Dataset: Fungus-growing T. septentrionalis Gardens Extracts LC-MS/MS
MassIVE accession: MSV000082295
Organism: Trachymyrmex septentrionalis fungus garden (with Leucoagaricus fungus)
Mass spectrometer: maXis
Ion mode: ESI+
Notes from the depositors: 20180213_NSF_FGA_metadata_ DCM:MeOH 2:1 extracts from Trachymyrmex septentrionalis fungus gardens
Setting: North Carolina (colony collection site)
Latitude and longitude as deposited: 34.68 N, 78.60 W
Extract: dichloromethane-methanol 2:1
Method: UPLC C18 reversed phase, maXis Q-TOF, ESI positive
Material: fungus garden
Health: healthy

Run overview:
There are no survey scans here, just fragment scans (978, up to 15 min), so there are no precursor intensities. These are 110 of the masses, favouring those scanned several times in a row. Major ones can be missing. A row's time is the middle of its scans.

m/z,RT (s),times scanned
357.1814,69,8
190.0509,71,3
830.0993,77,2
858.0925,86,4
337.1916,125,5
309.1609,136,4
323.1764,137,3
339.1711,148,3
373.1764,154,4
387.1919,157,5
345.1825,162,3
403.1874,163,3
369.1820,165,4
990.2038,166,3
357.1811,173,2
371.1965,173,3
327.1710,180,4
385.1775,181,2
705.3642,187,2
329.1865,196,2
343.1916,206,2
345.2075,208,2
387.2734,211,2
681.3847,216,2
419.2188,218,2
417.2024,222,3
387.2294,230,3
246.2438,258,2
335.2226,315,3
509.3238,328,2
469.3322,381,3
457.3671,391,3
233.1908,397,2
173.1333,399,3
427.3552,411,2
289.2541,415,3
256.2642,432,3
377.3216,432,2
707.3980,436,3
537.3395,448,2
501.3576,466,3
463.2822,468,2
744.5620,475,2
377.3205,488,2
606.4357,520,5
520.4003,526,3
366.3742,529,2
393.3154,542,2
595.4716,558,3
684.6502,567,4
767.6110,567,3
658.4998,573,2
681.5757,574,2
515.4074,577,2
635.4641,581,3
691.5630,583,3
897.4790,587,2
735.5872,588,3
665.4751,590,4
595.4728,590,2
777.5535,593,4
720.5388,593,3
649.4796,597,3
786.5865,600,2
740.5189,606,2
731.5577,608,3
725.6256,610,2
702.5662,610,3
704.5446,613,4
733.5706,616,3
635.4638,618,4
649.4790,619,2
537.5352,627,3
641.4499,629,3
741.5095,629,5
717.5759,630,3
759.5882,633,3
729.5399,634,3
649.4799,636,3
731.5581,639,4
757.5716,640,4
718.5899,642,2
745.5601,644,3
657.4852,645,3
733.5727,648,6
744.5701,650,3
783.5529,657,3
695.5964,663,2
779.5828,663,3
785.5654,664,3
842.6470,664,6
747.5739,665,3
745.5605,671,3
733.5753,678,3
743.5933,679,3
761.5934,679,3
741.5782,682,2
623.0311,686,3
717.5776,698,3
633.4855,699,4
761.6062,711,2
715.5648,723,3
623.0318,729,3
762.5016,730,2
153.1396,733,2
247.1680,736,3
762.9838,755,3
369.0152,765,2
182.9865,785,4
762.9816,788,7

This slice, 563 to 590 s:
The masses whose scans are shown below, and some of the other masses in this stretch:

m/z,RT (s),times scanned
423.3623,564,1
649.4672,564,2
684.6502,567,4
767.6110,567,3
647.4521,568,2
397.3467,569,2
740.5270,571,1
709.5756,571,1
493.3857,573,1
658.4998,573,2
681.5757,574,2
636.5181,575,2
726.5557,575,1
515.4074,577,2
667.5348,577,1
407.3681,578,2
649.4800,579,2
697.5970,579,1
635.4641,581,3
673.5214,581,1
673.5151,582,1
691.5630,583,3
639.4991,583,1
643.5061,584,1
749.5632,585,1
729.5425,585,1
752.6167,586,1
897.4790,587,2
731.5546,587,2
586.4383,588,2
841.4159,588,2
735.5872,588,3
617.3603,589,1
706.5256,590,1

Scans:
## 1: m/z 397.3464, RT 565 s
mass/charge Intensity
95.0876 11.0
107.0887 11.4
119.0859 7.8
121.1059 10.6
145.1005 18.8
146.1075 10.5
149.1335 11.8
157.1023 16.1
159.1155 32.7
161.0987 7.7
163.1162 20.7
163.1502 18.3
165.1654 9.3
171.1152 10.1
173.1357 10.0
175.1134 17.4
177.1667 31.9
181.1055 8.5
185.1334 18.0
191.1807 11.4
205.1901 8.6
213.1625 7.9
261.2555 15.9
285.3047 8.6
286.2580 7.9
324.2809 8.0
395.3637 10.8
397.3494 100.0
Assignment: Fragments with one fitting formula: 157.1023 C12H13+, 149.1335 C11H17+, 119.0859 C9H11+. No confident formula. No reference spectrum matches.

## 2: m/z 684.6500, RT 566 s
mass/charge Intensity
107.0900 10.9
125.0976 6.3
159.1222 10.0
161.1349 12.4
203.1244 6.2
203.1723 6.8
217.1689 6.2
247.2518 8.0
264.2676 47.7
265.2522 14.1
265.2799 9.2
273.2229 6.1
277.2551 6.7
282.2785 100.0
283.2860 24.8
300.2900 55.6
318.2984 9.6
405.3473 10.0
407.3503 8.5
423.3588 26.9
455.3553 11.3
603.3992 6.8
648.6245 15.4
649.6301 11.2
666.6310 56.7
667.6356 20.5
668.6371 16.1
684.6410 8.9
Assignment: A weak lead: Cer 42:0;O4, C42H85NO5, [M+H]+.
Fragment ions: 264.2676 C18H34N+; 265.2522 C18H33O+; 273.2229 C19H29O+; 282.2785 C18H36NO+; 300.2900 C18H38NO2+; 318.2984 C18H40NO3+; 648.6245 C42H82NO3+

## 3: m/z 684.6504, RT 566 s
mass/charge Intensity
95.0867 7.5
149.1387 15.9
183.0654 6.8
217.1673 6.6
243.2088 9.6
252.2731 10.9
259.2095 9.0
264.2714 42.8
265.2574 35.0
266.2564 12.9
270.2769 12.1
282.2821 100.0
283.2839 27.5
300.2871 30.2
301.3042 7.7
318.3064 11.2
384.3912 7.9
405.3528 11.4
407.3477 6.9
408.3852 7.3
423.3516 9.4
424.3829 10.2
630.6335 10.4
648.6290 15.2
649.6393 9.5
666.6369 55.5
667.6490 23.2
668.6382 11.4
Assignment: Composition C42H86NO5+; not identified further. A better scan would help confirm this. Some main peaks are unassigned, so the spectrum may be mixed.

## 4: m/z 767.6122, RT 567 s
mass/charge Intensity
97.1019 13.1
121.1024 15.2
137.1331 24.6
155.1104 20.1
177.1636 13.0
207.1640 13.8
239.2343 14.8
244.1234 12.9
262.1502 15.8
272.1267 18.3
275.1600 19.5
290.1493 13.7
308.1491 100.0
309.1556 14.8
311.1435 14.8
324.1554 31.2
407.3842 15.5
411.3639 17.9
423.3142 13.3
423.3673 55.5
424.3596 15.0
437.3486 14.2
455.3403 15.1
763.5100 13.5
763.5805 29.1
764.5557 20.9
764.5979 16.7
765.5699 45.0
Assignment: Fragments with one fitting formula: 137.1331 C10H17+, 121.1024 C9H13+, 97.1019 C7H13+. No confident formula. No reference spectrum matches.

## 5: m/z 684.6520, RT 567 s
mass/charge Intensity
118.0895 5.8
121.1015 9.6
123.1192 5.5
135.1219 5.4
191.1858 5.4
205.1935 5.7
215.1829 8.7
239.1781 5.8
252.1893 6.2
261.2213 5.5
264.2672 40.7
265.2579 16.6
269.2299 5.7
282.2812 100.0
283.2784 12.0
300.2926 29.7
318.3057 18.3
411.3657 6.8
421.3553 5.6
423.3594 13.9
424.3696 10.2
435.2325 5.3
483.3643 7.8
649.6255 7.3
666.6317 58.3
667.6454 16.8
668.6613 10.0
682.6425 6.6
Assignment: A weak lead: Cer 42:0;O4, C42H85NO5, [M+H]+.

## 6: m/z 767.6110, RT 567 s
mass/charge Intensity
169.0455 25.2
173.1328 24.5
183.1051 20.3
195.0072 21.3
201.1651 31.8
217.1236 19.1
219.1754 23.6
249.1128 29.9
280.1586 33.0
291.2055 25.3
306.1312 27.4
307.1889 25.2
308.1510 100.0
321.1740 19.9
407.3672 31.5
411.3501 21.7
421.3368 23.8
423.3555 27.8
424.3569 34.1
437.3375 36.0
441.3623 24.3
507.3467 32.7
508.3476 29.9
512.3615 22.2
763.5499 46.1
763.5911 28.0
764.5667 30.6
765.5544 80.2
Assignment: Fragments with one fitting formula: 173.1328 C13H17+. No confident formula. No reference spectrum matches.

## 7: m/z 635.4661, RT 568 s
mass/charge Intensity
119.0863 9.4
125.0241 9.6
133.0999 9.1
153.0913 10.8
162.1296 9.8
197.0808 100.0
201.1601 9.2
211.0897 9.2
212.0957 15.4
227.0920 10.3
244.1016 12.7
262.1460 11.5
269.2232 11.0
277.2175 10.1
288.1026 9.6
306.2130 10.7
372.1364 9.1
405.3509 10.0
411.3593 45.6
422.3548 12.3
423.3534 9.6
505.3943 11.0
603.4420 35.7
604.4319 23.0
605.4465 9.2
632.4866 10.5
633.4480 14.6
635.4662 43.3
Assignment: Precursor loses CH4O to 603.4420. Fragments with one fitting formula: 125.0241 C6H5O3+, 119.0863 C9H11+. No confident formula. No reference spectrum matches.

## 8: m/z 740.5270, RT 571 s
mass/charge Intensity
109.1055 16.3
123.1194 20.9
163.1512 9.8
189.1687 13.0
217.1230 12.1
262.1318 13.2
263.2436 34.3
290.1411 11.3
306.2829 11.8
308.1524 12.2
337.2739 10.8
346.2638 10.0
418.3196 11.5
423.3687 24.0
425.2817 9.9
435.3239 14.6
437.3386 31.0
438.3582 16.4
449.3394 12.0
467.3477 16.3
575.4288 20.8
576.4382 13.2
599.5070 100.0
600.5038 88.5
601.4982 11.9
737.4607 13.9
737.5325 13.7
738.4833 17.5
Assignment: Tentative composition C41H75NO8P+.
Fragment ions: 217.1230 C14H17O2+; 290.1411 C16H20NO4+; 308.1524 C17H25O3P+•; 337.2739 C21H37O3+; 425.2817 C24H42O4P+; 435.3239 C23H48O5P+; 437.3386 C23H50O5P+; 438.3582 C26H48NO4+; 449.3394 C24H50O5P+; 467.3477 C24H52O6P+; 599.5070 C39H67O4+; 601.4982 C35H70O5P+

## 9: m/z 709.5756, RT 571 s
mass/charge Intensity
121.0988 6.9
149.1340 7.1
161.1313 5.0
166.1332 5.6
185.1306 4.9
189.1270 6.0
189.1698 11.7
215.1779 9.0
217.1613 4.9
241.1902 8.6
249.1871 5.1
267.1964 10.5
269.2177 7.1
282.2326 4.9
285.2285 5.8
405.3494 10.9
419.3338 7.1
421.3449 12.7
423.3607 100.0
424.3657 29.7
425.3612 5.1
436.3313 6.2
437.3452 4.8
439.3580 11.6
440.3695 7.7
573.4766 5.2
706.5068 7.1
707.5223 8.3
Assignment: Tentative composition C46H77O5+.
Fragment ions: 189.1270 C13H17O+; 249.1871 C16H25O2+; 267.1964 C16H27O3+; 405.3494 C30H45+; 419.3338 C30H43O+; 421.3449 C30H45O+; 423.3607 C30H47O+; 425.3612 C26H49O4+; 437.3452 C30H45O2+; 439.3580 C30H47O2+

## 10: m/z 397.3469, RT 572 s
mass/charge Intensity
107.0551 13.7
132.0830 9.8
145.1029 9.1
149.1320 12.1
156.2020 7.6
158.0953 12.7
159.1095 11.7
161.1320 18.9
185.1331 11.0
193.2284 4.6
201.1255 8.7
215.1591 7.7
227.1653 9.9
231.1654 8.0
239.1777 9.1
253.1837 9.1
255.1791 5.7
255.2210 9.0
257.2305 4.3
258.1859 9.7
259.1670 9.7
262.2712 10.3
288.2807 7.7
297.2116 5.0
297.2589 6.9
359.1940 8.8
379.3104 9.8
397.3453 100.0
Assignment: Tentative composition C28H45O+.

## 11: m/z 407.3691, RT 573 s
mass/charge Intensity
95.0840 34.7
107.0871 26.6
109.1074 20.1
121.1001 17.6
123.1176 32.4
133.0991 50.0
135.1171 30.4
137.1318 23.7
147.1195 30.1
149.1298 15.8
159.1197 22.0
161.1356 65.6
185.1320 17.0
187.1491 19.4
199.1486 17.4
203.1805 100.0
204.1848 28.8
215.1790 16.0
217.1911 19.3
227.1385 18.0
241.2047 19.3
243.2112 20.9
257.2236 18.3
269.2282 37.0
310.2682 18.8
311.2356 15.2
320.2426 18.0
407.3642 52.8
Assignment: Tentative composition C30H47+. A better scan would help confirm this. Some main peaks are unassigned, so the spectrum may be mixed.

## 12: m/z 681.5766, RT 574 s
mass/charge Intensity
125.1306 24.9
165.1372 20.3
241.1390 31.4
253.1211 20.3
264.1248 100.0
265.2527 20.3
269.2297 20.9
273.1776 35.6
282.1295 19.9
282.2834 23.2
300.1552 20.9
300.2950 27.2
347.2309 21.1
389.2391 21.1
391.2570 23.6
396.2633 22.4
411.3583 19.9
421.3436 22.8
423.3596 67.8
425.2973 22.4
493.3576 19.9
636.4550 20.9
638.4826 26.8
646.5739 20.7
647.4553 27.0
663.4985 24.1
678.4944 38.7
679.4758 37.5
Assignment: Tentative composition C40H77N2O6+. A better scan would help confirm this.

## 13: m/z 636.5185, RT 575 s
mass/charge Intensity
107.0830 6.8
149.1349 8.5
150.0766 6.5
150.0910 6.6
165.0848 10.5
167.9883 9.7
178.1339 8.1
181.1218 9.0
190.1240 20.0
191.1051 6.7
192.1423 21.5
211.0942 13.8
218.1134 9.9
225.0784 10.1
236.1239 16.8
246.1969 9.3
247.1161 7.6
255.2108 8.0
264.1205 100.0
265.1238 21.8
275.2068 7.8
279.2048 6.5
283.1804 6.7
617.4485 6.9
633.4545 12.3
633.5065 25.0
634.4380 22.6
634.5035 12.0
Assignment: Tentative composition C38H70NO6+.

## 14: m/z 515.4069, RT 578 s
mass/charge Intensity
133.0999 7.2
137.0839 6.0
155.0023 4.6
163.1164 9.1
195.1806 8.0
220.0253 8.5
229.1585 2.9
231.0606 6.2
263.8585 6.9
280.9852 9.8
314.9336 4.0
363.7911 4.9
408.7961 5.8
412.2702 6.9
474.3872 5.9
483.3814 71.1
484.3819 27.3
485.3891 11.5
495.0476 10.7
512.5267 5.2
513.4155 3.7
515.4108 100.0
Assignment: Likely COC(C)(C)CCCC(C)(O)C1CCC2(C)C1C(O)CC1C3(C)CCC(O)C(C)(C)C3CCC12C (C31H56O4, [M+Na]+).

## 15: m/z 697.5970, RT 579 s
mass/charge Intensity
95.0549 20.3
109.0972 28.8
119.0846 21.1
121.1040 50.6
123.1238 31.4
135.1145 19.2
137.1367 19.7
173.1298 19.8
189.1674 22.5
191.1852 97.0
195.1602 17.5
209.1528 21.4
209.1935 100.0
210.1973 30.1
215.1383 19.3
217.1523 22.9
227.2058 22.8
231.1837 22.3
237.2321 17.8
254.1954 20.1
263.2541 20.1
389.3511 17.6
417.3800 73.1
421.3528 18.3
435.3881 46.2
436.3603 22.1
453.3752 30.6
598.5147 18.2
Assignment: No confident formula. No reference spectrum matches.

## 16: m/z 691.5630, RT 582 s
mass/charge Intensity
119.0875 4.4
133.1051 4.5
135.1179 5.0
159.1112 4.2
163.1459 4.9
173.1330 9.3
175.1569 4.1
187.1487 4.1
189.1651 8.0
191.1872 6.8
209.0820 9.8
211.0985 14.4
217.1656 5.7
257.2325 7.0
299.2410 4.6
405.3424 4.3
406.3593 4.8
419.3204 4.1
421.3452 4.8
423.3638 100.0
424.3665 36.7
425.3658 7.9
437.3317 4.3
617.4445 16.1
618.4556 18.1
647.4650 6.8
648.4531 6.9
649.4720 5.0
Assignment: Tentative composition C44H76NaO4+.
Ranked candidates for C44H76O4 [M+Na]+: CCCCCCCCCCCCCC(=O)OC1CCC2(C)C(CCC3(C)C2CCC2C4C(C)C(CO)=CCC4(C)C(O)CC23C)C1(C)C 8%; CCCCCCCCCCCCCC(=O)OC1CCC2(C)C(CCC3(C)C2CCC2C4C(C)C(C)=CC(O)C4(C)C(O)CC23C)C1(C)C 4%; CCCCCCCCCCCCCC(=O)OC1CCC2(C)C(CCC3(C)C2CCC2C4C(C)C5(C)OC5CC4(C)C(O)CC23C)C1(C)C 4%; not listed 84%
Fragment ions: 135.1179 C10H15+; 173.1330 C13H17+; 187.1487 C14H19+; 189.1651 C14H21+; 209.0820 C11H13O4+; 423.3638 C30H47O+

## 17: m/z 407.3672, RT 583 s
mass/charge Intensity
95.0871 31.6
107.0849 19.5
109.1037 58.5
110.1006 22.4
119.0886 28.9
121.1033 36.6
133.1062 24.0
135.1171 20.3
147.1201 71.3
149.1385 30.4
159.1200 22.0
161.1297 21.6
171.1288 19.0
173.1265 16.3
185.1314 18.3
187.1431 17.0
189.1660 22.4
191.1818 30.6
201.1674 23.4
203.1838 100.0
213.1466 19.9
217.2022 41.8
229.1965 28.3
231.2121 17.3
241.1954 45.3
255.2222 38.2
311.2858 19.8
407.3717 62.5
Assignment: Fragments with one fitting formula: 149.1385 C5H17N4O+, 135.1171 C10H15+. No confident formula. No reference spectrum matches.

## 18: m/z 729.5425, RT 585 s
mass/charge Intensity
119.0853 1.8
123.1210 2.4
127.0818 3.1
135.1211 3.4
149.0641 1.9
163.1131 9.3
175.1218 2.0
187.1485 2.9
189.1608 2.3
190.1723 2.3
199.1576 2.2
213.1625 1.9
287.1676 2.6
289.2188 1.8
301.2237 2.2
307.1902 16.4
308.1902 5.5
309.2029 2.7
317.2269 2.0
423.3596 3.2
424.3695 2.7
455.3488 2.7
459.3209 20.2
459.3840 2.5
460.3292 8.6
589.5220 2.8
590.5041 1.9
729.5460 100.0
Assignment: Fragments with one fitting formula: 163.1131 C11H15O+, 119.0853 C9H11+. No confident formula. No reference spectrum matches.

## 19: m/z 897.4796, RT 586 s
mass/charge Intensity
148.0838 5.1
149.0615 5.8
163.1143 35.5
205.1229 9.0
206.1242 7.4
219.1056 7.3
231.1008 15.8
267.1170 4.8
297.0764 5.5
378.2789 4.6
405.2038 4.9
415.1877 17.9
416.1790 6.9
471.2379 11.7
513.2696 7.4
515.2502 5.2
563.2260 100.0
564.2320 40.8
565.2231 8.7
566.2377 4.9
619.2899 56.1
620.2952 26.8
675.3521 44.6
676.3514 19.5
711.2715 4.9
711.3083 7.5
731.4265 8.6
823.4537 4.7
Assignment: Tentative composition C53H69O12+.
Ranked candidates for C53H68O12 [M+H]+: CC(C)(C)c1cc(CCC(=O)OCC(COC(=O)CCc2ccc(O)cc2)(COC(=O)CCc2ccc(O)cc2)COC(=O)CCc2cc(C(C)(C)C)c(O)c(C(C)(C)C)c2)ccc1O (in silico) 14%; not listed 86%
Fragment ions: 205.1229 C13H17O2+; 231.1008 C14H15O3+; 267.1170 C21H15+; 297.0764 C17H13O5+; 405.2038 C26H29O4+; 415.1877 C27H27O4+; 471.2379 C27H35O7+; 513.2696 C26H41O10+; 515.2502 C25H39O11+; 563.2260 C32H35O9+; 565.2231 C35H33O7+; 619.2899 C36H43O9+; 675.3521 C40H51O9+; 731.4265 C48H59O6+

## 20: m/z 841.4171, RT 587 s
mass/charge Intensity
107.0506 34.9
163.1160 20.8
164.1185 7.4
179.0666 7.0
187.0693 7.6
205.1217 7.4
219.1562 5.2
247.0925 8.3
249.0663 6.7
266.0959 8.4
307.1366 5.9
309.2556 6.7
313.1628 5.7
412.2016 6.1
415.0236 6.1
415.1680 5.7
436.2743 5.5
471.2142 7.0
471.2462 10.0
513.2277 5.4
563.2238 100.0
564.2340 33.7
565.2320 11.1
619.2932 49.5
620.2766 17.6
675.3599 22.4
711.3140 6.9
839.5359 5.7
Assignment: [M+H]+ of C49H60O12; best candidate, uncertain: CC(C)(C)c1cc(CCC(=O)OCC(COC(=O)CCc2ccc(O)cc2)(COC(=O)CCc2ccc(O)cc2)COC(=O)CCc2ccc(O)cc2)cc(C(C)(C)C)c1O.
Ranked candidates for C49H60O12 [M+H]+: CC(C)(C)c1cc(CCC(=O)OCC(COC(=O)CCc2ccc(O)cc2)(COC(=O)CCc2ccc(O)cc2)COC(=O)CCc2ccc(O)cc2)cc(C(C)(C)C)c1O 59%; not listed 41%
Fragment ions: 205.1217 C13H17O2+; 307.1366 C13H23O8+; 309.2556 C23H33+; 313.1628 C16H25O6+; 415.1680 C30H23O2+; 471.2142 C30H31O5+; 471.2462 C20H39O12+; 513.2277 C32H33O6+; 563.2238 C32H35O9+; 564.2340 C32H36O9+•; 565.2320 C28H37O12+; 619.2932 C36H43O9+; 620.2766 C39H40O7+•; 711.3140 C42H47O10+

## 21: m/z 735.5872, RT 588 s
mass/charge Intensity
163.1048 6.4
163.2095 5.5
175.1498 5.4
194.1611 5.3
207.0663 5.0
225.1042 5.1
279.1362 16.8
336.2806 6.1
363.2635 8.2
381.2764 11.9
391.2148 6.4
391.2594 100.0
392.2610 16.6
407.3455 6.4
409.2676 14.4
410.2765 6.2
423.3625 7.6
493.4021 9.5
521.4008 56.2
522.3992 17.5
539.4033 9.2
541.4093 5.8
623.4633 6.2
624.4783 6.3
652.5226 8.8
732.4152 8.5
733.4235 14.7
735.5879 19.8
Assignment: Tentative composition C43H79N2O7+.
Fragment ions: 207.0663 C11H11O4+; 225.1042 C14H13N2O+; 363.2635 C21H35N2O3+; 391.2594 C22H35N2O4+; 407.3455 C21H47N2O5+; 409.2676 C22H37N2O5+; 493.4021 C29H53N2O4+; 522.3992 C30H54N2O5+•; 539.4033 C30H55N2O6+; 541.4093 C31H57O7+; 623.4633 C35H63N2O7+; 735.5879 C43H79N2O7+ (precursor)

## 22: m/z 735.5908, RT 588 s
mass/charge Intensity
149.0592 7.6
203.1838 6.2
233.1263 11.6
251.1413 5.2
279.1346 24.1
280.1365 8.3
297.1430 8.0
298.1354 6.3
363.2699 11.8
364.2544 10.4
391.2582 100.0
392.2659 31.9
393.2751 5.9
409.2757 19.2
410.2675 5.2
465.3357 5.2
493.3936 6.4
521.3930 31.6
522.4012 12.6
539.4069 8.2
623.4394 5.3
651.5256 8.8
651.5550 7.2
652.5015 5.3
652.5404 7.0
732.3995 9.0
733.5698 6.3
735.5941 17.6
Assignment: Tentative composition C43H79N2O7+.
Fragment ions: 149.0592 C9H9O2+; 279.1346 C14H19N2O4+; 297.1430 C14H21N2O5+; 363.2699 C26H35O+; 391.2582 C22H35N2O4+; 392.2659 C19H38NO7+; 393.2751 C22H37N2O4+; 465.3357 C26H45N2O5+; 521.3930 C30H53N2O5+; 522.4012 C30H54N2O5+•; 539.4069 C30H55N2O6+; 651.5550 C40H75O6+; 735.5941 C43H79N2O7+ (precursor)

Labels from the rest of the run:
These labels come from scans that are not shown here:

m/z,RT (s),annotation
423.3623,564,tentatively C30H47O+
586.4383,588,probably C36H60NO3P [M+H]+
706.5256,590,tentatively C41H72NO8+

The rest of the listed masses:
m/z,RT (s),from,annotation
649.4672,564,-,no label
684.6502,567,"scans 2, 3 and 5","tentatively Cer 42:0;O4, C42H85NO5 [M+H]+"
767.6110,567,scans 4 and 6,no label
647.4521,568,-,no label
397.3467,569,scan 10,tentatively C28H45O+
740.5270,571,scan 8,tentatively C41H75NO8P+
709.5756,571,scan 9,tentatively C46H77O5+
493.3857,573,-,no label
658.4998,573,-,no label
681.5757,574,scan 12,tentatively C40H77N2O6+
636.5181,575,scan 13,tentatively C38H70NO6+
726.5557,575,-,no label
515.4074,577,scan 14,"likely COC(C)(C)CCCC(C)(O)C1CCC2(C)C1C(O)CC1C3(C)CCC(O)C(C)(C)C3CCC12C, C31H56O4 [M+Na]+"
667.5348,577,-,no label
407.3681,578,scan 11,tentatively C30H47+ (the spectrum may be mixed)
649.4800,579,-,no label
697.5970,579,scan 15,no label
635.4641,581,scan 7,no label
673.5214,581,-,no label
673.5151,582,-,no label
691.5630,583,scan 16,tentatively C44H76NaO4+
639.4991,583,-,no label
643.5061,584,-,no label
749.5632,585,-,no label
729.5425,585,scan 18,no label
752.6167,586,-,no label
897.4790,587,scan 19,tentatively C53H69O12+
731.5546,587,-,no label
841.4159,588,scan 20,"tentatively CC(C)(C)c1cc(CCC(=O)OCC(COC(=O)CCc2ccc(O)cc2)(COC(=O)CCc2ccc(O)cc2)COC(=O)CCc2ccc(O)cc2)cc(C(C)(C)C)c1O, C49H60O12 [M+H]+, usually a lab contaminant"
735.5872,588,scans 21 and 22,tentatively C43H79N2O7+
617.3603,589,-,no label